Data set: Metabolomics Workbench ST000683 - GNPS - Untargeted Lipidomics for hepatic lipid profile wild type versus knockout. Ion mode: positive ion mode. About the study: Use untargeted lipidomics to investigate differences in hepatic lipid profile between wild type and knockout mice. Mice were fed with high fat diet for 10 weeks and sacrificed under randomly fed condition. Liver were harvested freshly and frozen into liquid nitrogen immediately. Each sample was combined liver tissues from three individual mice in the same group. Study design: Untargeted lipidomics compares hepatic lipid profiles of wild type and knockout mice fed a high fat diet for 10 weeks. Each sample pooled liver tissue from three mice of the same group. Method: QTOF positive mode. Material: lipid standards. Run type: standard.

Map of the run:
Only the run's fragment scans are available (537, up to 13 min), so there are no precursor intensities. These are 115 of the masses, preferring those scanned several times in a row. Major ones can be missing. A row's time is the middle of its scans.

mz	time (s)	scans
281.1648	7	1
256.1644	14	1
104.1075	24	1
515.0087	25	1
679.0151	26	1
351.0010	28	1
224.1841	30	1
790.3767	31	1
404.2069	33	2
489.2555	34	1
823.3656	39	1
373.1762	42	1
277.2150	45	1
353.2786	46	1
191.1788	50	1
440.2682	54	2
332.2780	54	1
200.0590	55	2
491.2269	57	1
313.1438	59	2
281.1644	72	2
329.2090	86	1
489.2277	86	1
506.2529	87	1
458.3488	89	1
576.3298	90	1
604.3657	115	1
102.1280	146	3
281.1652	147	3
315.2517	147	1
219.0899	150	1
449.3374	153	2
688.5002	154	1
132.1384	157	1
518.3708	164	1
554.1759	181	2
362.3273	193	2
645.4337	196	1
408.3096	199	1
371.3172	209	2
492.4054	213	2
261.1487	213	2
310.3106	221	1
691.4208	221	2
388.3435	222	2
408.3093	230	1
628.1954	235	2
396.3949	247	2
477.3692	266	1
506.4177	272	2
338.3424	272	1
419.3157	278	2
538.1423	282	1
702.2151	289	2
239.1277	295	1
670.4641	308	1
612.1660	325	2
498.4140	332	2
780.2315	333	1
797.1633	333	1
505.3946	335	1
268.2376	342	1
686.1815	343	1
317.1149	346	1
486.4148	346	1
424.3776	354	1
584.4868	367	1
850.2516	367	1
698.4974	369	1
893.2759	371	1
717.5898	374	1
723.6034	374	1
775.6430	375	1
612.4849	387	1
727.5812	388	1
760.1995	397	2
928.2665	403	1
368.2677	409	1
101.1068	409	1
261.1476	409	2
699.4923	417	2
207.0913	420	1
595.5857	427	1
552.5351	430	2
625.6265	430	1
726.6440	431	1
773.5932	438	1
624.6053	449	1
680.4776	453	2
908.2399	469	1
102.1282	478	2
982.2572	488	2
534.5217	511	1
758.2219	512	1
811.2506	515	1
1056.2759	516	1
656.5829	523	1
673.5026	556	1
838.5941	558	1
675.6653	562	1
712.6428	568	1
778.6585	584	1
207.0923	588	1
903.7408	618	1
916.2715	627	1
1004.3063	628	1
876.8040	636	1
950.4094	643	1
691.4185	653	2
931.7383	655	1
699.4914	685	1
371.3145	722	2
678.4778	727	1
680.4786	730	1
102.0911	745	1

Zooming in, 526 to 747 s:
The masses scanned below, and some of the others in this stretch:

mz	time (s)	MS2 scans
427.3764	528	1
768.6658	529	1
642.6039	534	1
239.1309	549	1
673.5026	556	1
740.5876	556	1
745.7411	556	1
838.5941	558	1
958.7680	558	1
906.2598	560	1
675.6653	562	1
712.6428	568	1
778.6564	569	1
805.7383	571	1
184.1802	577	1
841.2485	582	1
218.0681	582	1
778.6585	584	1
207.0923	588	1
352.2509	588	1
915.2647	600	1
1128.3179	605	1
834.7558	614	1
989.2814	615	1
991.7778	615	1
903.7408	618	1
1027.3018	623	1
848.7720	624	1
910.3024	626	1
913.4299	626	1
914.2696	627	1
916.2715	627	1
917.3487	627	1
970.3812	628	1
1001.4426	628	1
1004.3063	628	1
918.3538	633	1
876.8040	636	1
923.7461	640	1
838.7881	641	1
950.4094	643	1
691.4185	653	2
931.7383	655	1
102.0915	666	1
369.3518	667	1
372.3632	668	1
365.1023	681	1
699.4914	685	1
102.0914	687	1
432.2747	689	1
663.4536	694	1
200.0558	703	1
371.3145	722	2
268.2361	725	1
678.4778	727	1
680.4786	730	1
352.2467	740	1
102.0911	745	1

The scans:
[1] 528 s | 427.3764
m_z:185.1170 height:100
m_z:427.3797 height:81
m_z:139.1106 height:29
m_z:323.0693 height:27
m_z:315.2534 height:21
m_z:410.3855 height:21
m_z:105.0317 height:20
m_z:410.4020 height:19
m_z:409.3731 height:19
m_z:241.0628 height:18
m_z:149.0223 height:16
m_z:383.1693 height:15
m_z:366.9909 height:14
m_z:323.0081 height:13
Tentative composition C26H51O4+.

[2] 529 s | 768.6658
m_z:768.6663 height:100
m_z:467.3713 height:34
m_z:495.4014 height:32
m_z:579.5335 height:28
Tentative composition C46H90NO7+.
Fragment ions: m/z 467.3713 C28H51O5+ | m/z 495.4014 C30H55O5+ | m/z 579.5335 C37H71O4+ | m/z 768.6663 C46H90NO7+ precursor

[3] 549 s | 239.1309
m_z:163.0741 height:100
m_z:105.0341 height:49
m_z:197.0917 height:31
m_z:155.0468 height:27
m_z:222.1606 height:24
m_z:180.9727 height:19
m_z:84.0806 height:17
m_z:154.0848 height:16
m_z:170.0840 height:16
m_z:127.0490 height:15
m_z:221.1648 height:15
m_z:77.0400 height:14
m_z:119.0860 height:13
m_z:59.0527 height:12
Small ions: 119.0860 C9H11+, 84.0806 C5H10N+. Formula: undetermined. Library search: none.

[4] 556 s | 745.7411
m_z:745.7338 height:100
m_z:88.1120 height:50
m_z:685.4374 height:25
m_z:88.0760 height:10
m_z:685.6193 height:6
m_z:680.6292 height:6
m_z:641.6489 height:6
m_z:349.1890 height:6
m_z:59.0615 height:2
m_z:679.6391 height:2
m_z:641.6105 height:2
Small ions: 88.1120 C5H14N+, 88.0760 C4H10NO+. Formula: undetermined. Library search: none.

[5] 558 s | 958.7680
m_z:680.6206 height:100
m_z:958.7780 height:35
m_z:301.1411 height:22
Tentative composition C56H105NNaO9+. Another ion of the same compound would help confirm this. Estimated probability 0.67.

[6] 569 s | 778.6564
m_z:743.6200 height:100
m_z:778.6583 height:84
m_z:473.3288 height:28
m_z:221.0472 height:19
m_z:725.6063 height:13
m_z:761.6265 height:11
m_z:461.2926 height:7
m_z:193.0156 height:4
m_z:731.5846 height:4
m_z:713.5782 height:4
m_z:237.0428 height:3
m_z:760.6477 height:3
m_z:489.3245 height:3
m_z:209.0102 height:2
Neutral losses: NH3 to 761.6265, H2O + NH3 to 743.6200. Formula: undetermined. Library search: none.

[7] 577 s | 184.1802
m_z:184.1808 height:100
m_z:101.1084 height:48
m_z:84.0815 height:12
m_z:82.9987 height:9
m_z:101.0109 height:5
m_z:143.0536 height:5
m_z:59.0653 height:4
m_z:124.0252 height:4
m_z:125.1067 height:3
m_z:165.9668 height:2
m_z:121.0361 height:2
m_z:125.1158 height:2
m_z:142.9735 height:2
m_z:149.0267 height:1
Small ions: 101.1084 C5H13N2+, 84.0815 C5H10N+. Tentative formulas, best first: C10H22N3+ 0.10. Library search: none.

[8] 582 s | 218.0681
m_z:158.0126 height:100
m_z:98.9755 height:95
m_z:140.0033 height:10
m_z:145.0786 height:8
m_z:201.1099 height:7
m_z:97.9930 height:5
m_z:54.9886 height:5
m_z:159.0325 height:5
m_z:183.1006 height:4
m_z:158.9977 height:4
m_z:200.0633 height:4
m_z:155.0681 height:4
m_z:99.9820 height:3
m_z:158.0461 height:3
Probably not a sample metabolite as such: calcium adduct ion, CaC5H17NO4Na+. Estimated probability 0.55.

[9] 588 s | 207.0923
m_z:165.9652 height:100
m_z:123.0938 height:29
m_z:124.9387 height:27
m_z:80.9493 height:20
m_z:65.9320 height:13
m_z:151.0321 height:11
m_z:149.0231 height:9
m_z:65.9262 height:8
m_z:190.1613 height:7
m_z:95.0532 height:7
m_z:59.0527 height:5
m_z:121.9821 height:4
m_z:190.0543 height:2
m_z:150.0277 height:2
Probably not a sample metabolite as such: calcium adduct ion, CaC8H18NONa+. Estimated probability 0.67.

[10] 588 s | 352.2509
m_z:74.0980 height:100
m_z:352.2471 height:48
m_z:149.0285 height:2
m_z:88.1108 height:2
Ion formula C20H34NO4+; adduct and structure open. A better scan would help confirm this.

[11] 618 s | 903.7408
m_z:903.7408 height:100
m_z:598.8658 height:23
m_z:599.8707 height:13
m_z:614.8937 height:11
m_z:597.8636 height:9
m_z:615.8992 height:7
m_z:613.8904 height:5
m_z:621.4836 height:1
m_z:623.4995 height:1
Tentative composition C57H100NaO6+.

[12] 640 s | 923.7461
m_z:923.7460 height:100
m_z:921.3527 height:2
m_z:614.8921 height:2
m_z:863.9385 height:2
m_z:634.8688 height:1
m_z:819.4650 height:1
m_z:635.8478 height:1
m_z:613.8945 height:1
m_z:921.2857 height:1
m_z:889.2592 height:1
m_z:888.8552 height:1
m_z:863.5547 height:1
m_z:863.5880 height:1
Tentative composition C57H104KO6+. Another ion of the same compound would help confirm this.

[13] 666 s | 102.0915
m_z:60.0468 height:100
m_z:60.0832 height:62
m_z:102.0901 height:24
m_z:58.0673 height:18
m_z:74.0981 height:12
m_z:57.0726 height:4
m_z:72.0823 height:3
Tentative composition C5H12NO+.

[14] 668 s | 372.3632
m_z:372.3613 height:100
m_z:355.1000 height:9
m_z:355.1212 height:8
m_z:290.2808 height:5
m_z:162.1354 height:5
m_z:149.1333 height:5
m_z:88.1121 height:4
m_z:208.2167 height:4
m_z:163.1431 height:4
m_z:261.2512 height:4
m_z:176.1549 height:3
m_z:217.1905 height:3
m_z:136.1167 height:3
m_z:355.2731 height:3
Small ions: 163.1431 C7H19N2O2+, 149.1333 C11H17+, 88.1121 C5H14N+. Formula: undetermined. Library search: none.

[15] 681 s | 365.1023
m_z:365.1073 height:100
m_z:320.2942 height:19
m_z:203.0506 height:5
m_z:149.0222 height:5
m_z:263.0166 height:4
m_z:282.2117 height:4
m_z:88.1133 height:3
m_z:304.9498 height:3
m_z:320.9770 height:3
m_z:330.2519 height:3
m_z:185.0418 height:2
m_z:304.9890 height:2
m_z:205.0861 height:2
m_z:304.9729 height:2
Neutral losses: C6H10O5 to 203.0506. Small ions: 88.1133 C5H14N+. Formula: undetermined. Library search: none.

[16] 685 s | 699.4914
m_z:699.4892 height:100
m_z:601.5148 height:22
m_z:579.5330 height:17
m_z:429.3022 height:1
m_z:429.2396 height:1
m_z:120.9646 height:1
Tentatively the lipid PA 34:0 (C37H73O8P, [M+Na]+). Estimated probability 0.67.
Fragment ions: m/z 579.5330 C35H72NaO4+ | m/z 601.5148 C37H70NaO4+ | m/z 699.4892 C37H73NaO8P+ precursor

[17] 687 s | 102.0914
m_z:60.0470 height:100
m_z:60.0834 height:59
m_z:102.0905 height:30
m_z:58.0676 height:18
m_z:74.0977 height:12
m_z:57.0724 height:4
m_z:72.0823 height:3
Tentative composition C5H12NO+.

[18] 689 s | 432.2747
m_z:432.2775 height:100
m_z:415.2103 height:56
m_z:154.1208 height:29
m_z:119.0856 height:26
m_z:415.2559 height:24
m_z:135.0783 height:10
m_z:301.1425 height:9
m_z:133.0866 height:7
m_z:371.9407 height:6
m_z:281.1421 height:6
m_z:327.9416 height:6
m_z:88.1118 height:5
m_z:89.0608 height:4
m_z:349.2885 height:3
Small ions: 119.0856 C9H11+, 89.0608 C4H9O2+, 88.1118 C5H14N+. Formula: undetermined. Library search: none.

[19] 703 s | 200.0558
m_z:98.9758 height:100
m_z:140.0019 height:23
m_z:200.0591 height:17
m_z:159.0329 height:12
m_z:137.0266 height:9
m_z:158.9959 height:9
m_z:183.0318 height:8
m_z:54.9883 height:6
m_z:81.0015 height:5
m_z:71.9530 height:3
Probably not a sample metabolite as such: calcium adduct ion, CaC5H15NO3Na+. Estimated probability 0.61.

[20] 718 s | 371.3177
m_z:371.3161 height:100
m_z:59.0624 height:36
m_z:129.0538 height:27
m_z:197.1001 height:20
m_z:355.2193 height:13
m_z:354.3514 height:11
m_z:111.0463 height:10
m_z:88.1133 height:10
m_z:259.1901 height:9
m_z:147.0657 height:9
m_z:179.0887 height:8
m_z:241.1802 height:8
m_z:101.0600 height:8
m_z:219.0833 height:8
Tentative composition C22H43O4+. A better scan would help confirm this.

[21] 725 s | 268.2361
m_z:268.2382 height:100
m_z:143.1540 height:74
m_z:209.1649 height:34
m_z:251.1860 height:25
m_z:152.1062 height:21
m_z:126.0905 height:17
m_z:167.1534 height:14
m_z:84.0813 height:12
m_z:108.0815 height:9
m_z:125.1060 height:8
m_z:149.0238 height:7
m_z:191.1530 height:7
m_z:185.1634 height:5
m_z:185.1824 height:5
Small ions: 143.1540 C8H19N2+. Formula: undetermined. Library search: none.

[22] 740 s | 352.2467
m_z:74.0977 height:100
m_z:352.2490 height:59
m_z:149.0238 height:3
Small ions: 74.0977 C4H12N+. Tentative formulas, best first: C20H34NO4+ 0.56. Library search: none.

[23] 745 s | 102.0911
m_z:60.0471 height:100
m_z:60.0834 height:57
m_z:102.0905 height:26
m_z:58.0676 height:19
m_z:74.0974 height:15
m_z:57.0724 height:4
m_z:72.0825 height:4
Tentative composition C5H12NO+.

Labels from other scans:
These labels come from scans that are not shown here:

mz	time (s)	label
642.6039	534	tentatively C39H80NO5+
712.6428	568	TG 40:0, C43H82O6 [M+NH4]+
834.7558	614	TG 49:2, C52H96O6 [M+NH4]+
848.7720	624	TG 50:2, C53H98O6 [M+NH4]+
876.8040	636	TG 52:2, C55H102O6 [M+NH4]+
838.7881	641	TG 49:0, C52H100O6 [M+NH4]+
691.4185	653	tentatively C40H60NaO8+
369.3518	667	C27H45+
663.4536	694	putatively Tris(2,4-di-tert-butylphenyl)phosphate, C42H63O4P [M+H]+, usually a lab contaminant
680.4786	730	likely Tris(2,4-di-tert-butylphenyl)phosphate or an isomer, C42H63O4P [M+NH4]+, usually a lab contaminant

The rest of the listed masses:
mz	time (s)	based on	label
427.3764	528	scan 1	tentatively C26H51O4+
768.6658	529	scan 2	tentatively C46H90NO7+
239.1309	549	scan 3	unassigned
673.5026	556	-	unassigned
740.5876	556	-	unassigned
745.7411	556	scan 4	unassigned
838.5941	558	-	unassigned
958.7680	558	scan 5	tentatively C56H105NNaO9+
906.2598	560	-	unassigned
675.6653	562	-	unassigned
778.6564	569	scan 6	unassigned
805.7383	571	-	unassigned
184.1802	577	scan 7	unassigned
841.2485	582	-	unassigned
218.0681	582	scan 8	probably a calcium adduct ion
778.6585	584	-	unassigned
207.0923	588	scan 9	probably a calcium adduct ion
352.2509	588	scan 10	probably C20H34NO4+
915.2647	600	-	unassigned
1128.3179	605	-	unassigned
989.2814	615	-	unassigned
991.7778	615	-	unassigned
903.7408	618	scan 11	tentatively C57H100NaO6+
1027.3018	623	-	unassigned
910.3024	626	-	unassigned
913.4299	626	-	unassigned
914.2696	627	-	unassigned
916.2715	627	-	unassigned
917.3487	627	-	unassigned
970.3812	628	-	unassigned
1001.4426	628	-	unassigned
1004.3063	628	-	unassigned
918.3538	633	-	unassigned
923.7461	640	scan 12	tentatively C57H104KO6+
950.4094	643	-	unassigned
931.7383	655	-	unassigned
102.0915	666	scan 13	tentatively C5H12NO+
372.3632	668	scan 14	unassigned
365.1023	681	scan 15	unassigned
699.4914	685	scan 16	tentatively PA 34:0, C37H73O8P [M+Na]+
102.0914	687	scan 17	tentatively C5H12NO+
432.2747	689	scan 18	unassigned
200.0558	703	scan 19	probably a calcium adduct ion
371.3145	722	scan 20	tentatively C22H43O4+
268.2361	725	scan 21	unassigned
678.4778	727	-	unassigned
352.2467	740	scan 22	unassigned
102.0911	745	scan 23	tentatively C5H12NO+